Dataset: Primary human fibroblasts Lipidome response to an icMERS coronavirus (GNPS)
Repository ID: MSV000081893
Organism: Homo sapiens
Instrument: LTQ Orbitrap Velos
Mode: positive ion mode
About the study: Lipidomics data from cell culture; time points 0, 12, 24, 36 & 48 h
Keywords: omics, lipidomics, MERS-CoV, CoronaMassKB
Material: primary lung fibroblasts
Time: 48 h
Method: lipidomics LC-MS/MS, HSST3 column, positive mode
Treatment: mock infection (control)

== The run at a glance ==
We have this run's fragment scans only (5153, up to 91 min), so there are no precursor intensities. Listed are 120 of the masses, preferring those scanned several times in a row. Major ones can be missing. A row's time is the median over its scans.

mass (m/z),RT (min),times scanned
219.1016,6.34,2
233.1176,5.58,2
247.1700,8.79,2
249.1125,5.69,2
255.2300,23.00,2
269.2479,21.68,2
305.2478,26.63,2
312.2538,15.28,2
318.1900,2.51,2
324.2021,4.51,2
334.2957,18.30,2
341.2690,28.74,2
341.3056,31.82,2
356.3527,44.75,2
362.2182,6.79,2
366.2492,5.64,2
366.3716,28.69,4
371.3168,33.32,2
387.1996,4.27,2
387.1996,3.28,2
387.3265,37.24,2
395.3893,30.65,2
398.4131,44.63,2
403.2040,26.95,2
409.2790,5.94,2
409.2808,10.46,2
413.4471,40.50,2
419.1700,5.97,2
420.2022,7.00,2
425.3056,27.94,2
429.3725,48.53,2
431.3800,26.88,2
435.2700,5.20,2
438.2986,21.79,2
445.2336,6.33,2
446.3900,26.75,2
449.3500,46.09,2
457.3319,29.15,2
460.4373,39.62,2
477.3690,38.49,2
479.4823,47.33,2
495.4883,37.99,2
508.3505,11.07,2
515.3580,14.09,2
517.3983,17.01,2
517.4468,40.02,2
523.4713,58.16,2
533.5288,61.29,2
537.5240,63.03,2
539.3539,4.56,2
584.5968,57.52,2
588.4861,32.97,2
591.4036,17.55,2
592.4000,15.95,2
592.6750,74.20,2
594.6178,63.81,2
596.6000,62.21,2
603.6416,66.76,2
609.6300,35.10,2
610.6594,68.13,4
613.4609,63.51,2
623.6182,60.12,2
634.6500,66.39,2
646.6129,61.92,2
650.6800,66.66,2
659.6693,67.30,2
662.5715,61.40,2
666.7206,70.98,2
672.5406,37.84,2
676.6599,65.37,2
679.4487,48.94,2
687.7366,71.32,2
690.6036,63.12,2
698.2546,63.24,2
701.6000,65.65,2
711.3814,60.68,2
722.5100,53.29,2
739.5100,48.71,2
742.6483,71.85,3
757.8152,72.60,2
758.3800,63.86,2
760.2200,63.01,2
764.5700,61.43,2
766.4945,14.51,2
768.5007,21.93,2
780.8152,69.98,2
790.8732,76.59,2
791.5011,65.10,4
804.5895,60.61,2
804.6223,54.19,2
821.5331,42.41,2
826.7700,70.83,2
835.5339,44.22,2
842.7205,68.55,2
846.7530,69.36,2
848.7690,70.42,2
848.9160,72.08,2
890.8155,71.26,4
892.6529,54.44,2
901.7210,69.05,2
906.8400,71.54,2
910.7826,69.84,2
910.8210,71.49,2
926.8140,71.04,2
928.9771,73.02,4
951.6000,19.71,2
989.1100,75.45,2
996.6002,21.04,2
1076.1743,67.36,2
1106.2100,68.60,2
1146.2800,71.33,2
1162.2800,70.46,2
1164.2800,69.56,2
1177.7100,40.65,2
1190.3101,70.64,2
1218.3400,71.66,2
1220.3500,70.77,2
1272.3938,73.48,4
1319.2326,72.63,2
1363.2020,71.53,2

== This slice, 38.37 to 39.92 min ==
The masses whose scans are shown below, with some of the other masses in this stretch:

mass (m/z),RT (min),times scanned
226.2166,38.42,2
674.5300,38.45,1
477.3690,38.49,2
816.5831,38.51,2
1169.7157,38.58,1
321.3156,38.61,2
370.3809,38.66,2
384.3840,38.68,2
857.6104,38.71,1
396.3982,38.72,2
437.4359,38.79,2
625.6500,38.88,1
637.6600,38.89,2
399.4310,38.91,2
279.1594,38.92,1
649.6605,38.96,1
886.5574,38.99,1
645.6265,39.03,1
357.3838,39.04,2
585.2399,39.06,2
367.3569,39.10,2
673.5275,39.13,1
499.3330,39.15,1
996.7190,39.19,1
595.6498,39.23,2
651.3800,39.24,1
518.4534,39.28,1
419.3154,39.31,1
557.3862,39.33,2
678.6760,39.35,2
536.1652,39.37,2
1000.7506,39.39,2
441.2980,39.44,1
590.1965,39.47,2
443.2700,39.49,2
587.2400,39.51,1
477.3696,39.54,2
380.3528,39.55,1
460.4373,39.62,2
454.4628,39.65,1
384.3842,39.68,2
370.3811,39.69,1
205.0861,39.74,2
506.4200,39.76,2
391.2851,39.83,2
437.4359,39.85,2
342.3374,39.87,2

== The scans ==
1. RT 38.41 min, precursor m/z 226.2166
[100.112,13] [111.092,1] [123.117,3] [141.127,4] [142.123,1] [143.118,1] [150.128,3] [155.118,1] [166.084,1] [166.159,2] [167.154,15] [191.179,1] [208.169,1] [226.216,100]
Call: Ion formula probably C14H28NO+. This spectrum alone may not be enough to confirm it. Confidence 0.77.
Peak assignments:
100.112: C6H14N+
123.117: C9H15+
141.127: C9H17O+ (loss of C5H11N)
142.123: C8H16NO+ (loss of C6H12)
166.159: C11H20N+ (loss of C3H8O)
191.179: C14H23+ (loss of H2O + NH3)
226.216: C14H28NO+ (precursor)

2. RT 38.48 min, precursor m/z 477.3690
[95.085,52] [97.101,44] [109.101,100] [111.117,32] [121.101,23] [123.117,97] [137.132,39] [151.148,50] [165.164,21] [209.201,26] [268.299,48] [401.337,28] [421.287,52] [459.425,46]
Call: Fragments with one fitting formula: 165.164 C12H21+, 151.148 C11H19+, 137.132 C10H17+, 123.117 C9H15+, 121.101 C9H13+, 111.117 C8H15+, 109.101 C8H13+, 97.101 C7H13+, 95.085 C7H11+. Formula candidates: C28H49N2O4+, score 0.42.

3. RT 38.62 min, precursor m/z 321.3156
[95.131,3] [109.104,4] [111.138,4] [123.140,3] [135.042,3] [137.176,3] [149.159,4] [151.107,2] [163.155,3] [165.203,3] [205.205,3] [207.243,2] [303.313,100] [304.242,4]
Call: Composition C22H41O+; not identified further. A better scan would help confirm this. Much of the strong signal is not assigned to this ion.

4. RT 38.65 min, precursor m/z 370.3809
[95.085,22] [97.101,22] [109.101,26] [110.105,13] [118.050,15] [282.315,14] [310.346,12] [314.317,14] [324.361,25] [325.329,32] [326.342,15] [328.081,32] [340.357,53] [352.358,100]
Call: Ion formula probably C22H48N3O+. A better scan would help confirm this.

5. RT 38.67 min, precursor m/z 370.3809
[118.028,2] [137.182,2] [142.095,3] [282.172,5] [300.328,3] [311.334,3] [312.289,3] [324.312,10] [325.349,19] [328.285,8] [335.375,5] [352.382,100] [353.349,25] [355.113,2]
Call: Ion formula probably C22H48N3O+. A better scan would help confirm this.

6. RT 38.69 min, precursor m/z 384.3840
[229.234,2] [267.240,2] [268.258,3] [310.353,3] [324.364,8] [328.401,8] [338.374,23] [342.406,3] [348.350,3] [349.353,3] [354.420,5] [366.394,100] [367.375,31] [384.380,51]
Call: Ion formula probably C24H50NO2+. Much of the strong signal is not assigned to this ion.

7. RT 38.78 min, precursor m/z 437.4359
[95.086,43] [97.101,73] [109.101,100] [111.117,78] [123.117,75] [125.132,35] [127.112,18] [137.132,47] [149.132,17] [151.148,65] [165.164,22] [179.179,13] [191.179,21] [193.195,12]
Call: C29H57O2+; most likely C29H56O2 as [M+H]+. No structure assigned. Confidence 0.86.
Peak assignments:
95.086: C7H11+
97.101: C7H13+
109.101: C8H13+
111.117: C8H15+
123.117: C9H15+
125.132: C9H17+
127.112: C8H15O+
137.132: C10H17+
149.132: C11H17+
151.148: C11H19+
165.164: C12H21+
179.179: C13H23+
191.179: C14H23+
193.195: C14H25+

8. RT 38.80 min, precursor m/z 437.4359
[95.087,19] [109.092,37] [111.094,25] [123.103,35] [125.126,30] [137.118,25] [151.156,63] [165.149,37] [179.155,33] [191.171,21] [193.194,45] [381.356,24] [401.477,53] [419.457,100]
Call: Composition C29H57O2+; not identified further. A better scan would help confirm this. Much of the strong signal is not assigned to this ion.

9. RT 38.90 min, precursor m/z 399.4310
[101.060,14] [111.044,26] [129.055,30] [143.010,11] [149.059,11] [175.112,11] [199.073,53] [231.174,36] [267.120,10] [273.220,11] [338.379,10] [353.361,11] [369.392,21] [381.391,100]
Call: No confident match or formula.

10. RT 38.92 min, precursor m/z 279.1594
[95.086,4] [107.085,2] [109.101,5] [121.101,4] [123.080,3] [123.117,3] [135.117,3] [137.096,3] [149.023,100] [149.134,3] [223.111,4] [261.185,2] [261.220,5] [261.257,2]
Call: C16H23O4+; most likely C16H22O4 as [M+H]+. No structure assigned. Confidence 0.94. Class: Benzene and substituted derivatives.
Peak assignments:
95.086: C7H11+
109.101: C8H13+
149.023: C8H5O3+

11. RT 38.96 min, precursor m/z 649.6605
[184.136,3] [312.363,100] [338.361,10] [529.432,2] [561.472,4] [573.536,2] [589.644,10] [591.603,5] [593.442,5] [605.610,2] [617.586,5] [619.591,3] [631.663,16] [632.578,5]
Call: Formula candidates: C42H85N2O2+, score 0.22.

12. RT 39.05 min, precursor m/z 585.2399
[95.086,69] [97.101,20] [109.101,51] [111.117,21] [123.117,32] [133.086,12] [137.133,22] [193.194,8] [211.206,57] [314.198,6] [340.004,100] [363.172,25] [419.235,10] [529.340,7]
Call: Fragments with one fitting formula: 137.133 C10H17+, 123.117 C9H15+, 111.117 C8H15+, 109.101 C8H13+, 97.101 C7H13+, 95.086 C7H11+.

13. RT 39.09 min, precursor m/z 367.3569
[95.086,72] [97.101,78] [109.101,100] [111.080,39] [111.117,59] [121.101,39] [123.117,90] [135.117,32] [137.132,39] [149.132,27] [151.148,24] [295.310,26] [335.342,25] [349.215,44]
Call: C24H47O2+; most likely C24H46O2 as [M+H]+. No structure assigned. Confidence 0.85.
Peak assignments:
95.086: C7H11+
97.101: C7H13+
109.101: C8H13+
111.080: C7H11O+
111.117: C8H15+
121.101: C9H13+
123.117: C9H15+
135.117: C10H15+
137.132: C10H17+
149.132: C11H17+
151.148: C11H19+

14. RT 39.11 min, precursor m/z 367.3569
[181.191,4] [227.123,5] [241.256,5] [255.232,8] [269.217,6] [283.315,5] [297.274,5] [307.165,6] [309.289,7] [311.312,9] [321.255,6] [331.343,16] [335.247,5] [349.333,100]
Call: Ion formula probably C24H47O2+. Much of the strong signal is not assigned to this ion.

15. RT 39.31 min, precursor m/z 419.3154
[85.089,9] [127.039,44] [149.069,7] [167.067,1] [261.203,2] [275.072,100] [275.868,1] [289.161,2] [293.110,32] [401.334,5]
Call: Ion formula probably C26H43O4+. A better scan would help confirm this. Much of the strong signal is not assigned to this ion.

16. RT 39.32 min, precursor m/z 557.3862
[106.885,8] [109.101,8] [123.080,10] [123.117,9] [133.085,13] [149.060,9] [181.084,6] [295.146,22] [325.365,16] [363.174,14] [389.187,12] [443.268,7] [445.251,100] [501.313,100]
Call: Fragments with one fitting formula: 123.117 C9H15+, 109.101 C8H13+.

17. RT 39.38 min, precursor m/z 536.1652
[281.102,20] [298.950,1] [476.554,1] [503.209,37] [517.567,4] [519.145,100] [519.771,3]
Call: Likely siloxane background ion. A better scan would help confirm this. Confidence 0.93.

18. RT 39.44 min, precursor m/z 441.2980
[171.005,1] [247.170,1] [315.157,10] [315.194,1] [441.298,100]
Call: Ion formula probably C26H42NaO4+. Confidence 0.54. Class: Benzene and substituted derivatives.
Peak assignments:
247.170: C16H23O2+
315.157: C17H24NaO4+
441.298: C26H42NaO4+ (precursor)

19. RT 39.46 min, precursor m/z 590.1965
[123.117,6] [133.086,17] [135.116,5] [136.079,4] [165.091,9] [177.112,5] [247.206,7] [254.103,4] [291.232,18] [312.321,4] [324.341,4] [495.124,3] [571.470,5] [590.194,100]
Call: Fragments with one fitting formula: 135.116 C10H15+, 123.117 C9H15+.

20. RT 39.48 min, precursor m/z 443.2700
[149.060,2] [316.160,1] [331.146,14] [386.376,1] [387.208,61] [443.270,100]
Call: Ion formula probably C27H40O3P+. Confidence 0.67. Class: Benzene and substituted derivatives.
Peak assignments:
331.146: C19H24O3P+
387.208: C23H32O3P+ (loss of C4H8)
443.270: C27H40O3P+ (precursor)

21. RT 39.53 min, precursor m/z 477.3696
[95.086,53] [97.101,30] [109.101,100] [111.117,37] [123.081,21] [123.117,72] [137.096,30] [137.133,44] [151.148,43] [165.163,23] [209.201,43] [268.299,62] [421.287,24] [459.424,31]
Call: Fragments with one fitting formula: 151.148 C11H19+, 137.133 C10H17+, 123.117 C9H15+, 111.117 C8H15+, 109.101 C8H13+, 97.101 C7H13+, 95.086 C7H11+. Formula candidates: C28H49N2O4+, score 0.20.

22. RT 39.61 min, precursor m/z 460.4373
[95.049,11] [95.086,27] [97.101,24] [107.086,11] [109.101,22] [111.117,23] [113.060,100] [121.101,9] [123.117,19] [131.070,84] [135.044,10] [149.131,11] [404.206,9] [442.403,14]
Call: Fragments with one fitting formula: 123.117 C9H15+, 121.101 C9H13+, 111.117 C8H15+, 109.101 C8H13+, 107.086 C8H11+, 97.101 C7H13+, 95.086 C7H11+. Formula candidates: C27H58NO4+, score 0.42.

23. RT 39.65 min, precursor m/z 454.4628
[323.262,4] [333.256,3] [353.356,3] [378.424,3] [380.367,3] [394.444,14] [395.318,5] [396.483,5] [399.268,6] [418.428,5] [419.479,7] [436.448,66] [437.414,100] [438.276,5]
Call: Ion formula probably C29H60NO2+. A better scan would help confirm this.

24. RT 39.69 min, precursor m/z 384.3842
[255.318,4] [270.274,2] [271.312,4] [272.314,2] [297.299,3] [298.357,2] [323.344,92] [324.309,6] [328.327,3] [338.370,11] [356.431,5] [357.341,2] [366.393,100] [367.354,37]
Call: Composition C24H50NO2+; not identified further. A better scan would help confirm this. Much of the strong signal is not assigned to this ion.

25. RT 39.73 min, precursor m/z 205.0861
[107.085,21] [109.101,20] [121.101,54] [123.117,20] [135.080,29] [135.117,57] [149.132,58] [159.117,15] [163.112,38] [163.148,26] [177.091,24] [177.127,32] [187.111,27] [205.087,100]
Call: Composition C12H13O3+; not identified further.

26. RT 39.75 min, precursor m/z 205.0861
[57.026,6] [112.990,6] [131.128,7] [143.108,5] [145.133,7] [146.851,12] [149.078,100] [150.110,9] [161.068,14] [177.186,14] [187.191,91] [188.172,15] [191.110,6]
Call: Composition C12H13O3+; not identified further. A better scan would help confirm this. Much of the strong signal is not assigned to this ion.

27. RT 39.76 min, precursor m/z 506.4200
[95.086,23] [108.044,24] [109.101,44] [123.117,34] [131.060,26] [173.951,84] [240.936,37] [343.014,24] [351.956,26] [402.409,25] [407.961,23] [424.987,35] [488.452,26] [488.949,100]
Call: Fragments with one fitting formula: 123.117 C9H15+, 109.101 C8H13+, 95.086 C7H11+.

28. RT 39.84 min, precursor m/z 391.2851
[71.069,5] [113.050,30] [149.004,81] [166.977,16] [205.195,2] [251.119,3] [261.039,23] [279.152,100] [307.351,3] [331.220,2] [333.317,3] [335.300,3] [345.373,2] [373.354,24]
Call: Ion formula probably C24H39O4+. Much of the strong signal is not assigned to this ion.

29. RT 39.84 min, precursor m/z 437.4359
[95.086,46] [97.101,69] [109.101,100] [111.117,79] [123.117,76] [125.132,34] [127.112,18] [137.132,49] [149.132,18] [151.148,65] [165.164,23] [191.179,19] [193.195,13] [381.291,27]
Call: C29H57O2+; most likely C29H56O2 as [M+H]+. No structure assigned. Confidence 0.86.
Peak assignments:
95.086: C7H11+
97.101: C7H13+
109.101: C8H13+
111.117: C8H15+
123.117: C9H15+
125.132: C9H17+
127.112: C8H15O+
137.132: C10H17+
149.132: C11H17+
151.148: C11H19+
165.164: C12H21+
191.179: C14H23+
193.195: C14H25+

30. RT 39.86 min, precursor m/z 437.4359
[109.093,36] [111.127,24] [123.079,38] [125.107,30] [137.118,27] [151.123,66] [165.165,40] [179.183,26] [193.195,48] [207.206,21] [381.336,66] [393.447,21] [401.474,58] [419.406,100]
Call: Composition C29H57O2+; not identified further. A better scan would help confirm this. Much of the strong signal is not assigned to this ion.

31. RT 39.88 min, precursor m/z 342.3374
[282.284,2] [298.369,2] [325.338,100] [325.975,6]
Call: Ion formula probably C21H44NO2+. Much of the strong signal is not assigned to this ion.

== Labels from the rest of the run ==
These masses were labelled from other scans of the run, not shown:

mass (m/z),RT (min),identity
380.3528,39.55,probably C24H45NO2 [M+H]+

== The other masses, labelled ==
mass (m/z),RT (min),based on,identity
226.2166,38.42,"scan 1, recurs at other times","tentatively C14H28NO+ (perhaps background, or a peak's tail)"
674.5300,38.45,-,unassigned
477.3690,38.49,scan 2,unassigned
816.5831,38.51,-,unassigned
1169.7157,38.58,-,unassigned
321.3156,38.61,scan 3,probably C22H41O+ (the spectrum may be mixed)
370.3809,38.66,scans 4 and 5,tentatively C22H48N3O+
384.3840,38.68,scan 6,tentatively C24H50NO2+ (the spectrum may be mixed)
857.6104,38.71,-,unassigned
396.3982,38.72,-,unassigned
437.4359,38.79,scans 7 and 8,probably C29H56O2 [M+H]+
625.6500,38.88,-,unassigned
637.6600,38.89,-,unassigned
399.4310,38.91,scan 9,unassigned
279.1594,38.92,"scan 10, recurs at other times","probably C16H22O4 [M+H]+ (perhaps background, or a peak's tail)"
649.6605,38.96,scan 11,unassigned
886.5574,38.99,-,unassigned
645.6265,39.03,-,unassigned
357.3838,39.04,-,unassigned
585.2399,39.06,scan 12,unassigned
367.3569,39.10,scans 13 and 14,probably C24H46O2 [M+H]+
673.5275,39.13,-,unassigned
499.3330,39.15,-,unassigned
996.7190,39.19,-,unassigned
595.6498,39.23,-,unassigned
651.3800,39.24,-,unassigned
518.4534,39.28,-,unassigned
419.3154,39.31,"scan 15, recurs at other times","tentatively C26H43O4+ (the spectrum may be mixed) (perhaps background, or a peak's tail)"
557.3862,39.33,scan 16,unassigned
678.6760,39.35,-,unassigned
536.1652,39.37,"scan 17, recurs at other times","probably a siloxane background ion (perhaps background, or a peak's tail)"
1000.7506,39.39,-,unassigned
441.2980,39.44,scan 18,tentatively C26H42NaO4+
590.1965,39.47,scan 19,unassigned
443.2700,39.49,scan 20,tentatively C27H40O3P+
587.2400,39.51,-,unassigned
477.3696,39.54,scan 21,unassigned
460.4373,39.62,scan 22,unassigned
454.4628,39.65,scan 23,tentatively C29H60NO2+
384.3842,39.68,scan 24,probably C24H50NO2+ (the spectrum may be mixed)
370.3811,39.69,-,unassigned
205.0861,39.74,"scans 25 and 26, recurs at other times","probably C12H13O3+ (perhaps background, or a peak's tail)"
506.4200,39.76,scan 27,unassigned
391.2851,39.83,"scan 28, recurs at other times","tentatively C24H39O4+ (the spectrum may be mixed) (perhaps background, or a peak's tail)"
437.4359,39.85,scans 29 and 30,probably C29H56O2 [M+H]+
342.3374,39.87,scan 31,tentatively C21H44NO2+ (the spectrum may be mixed)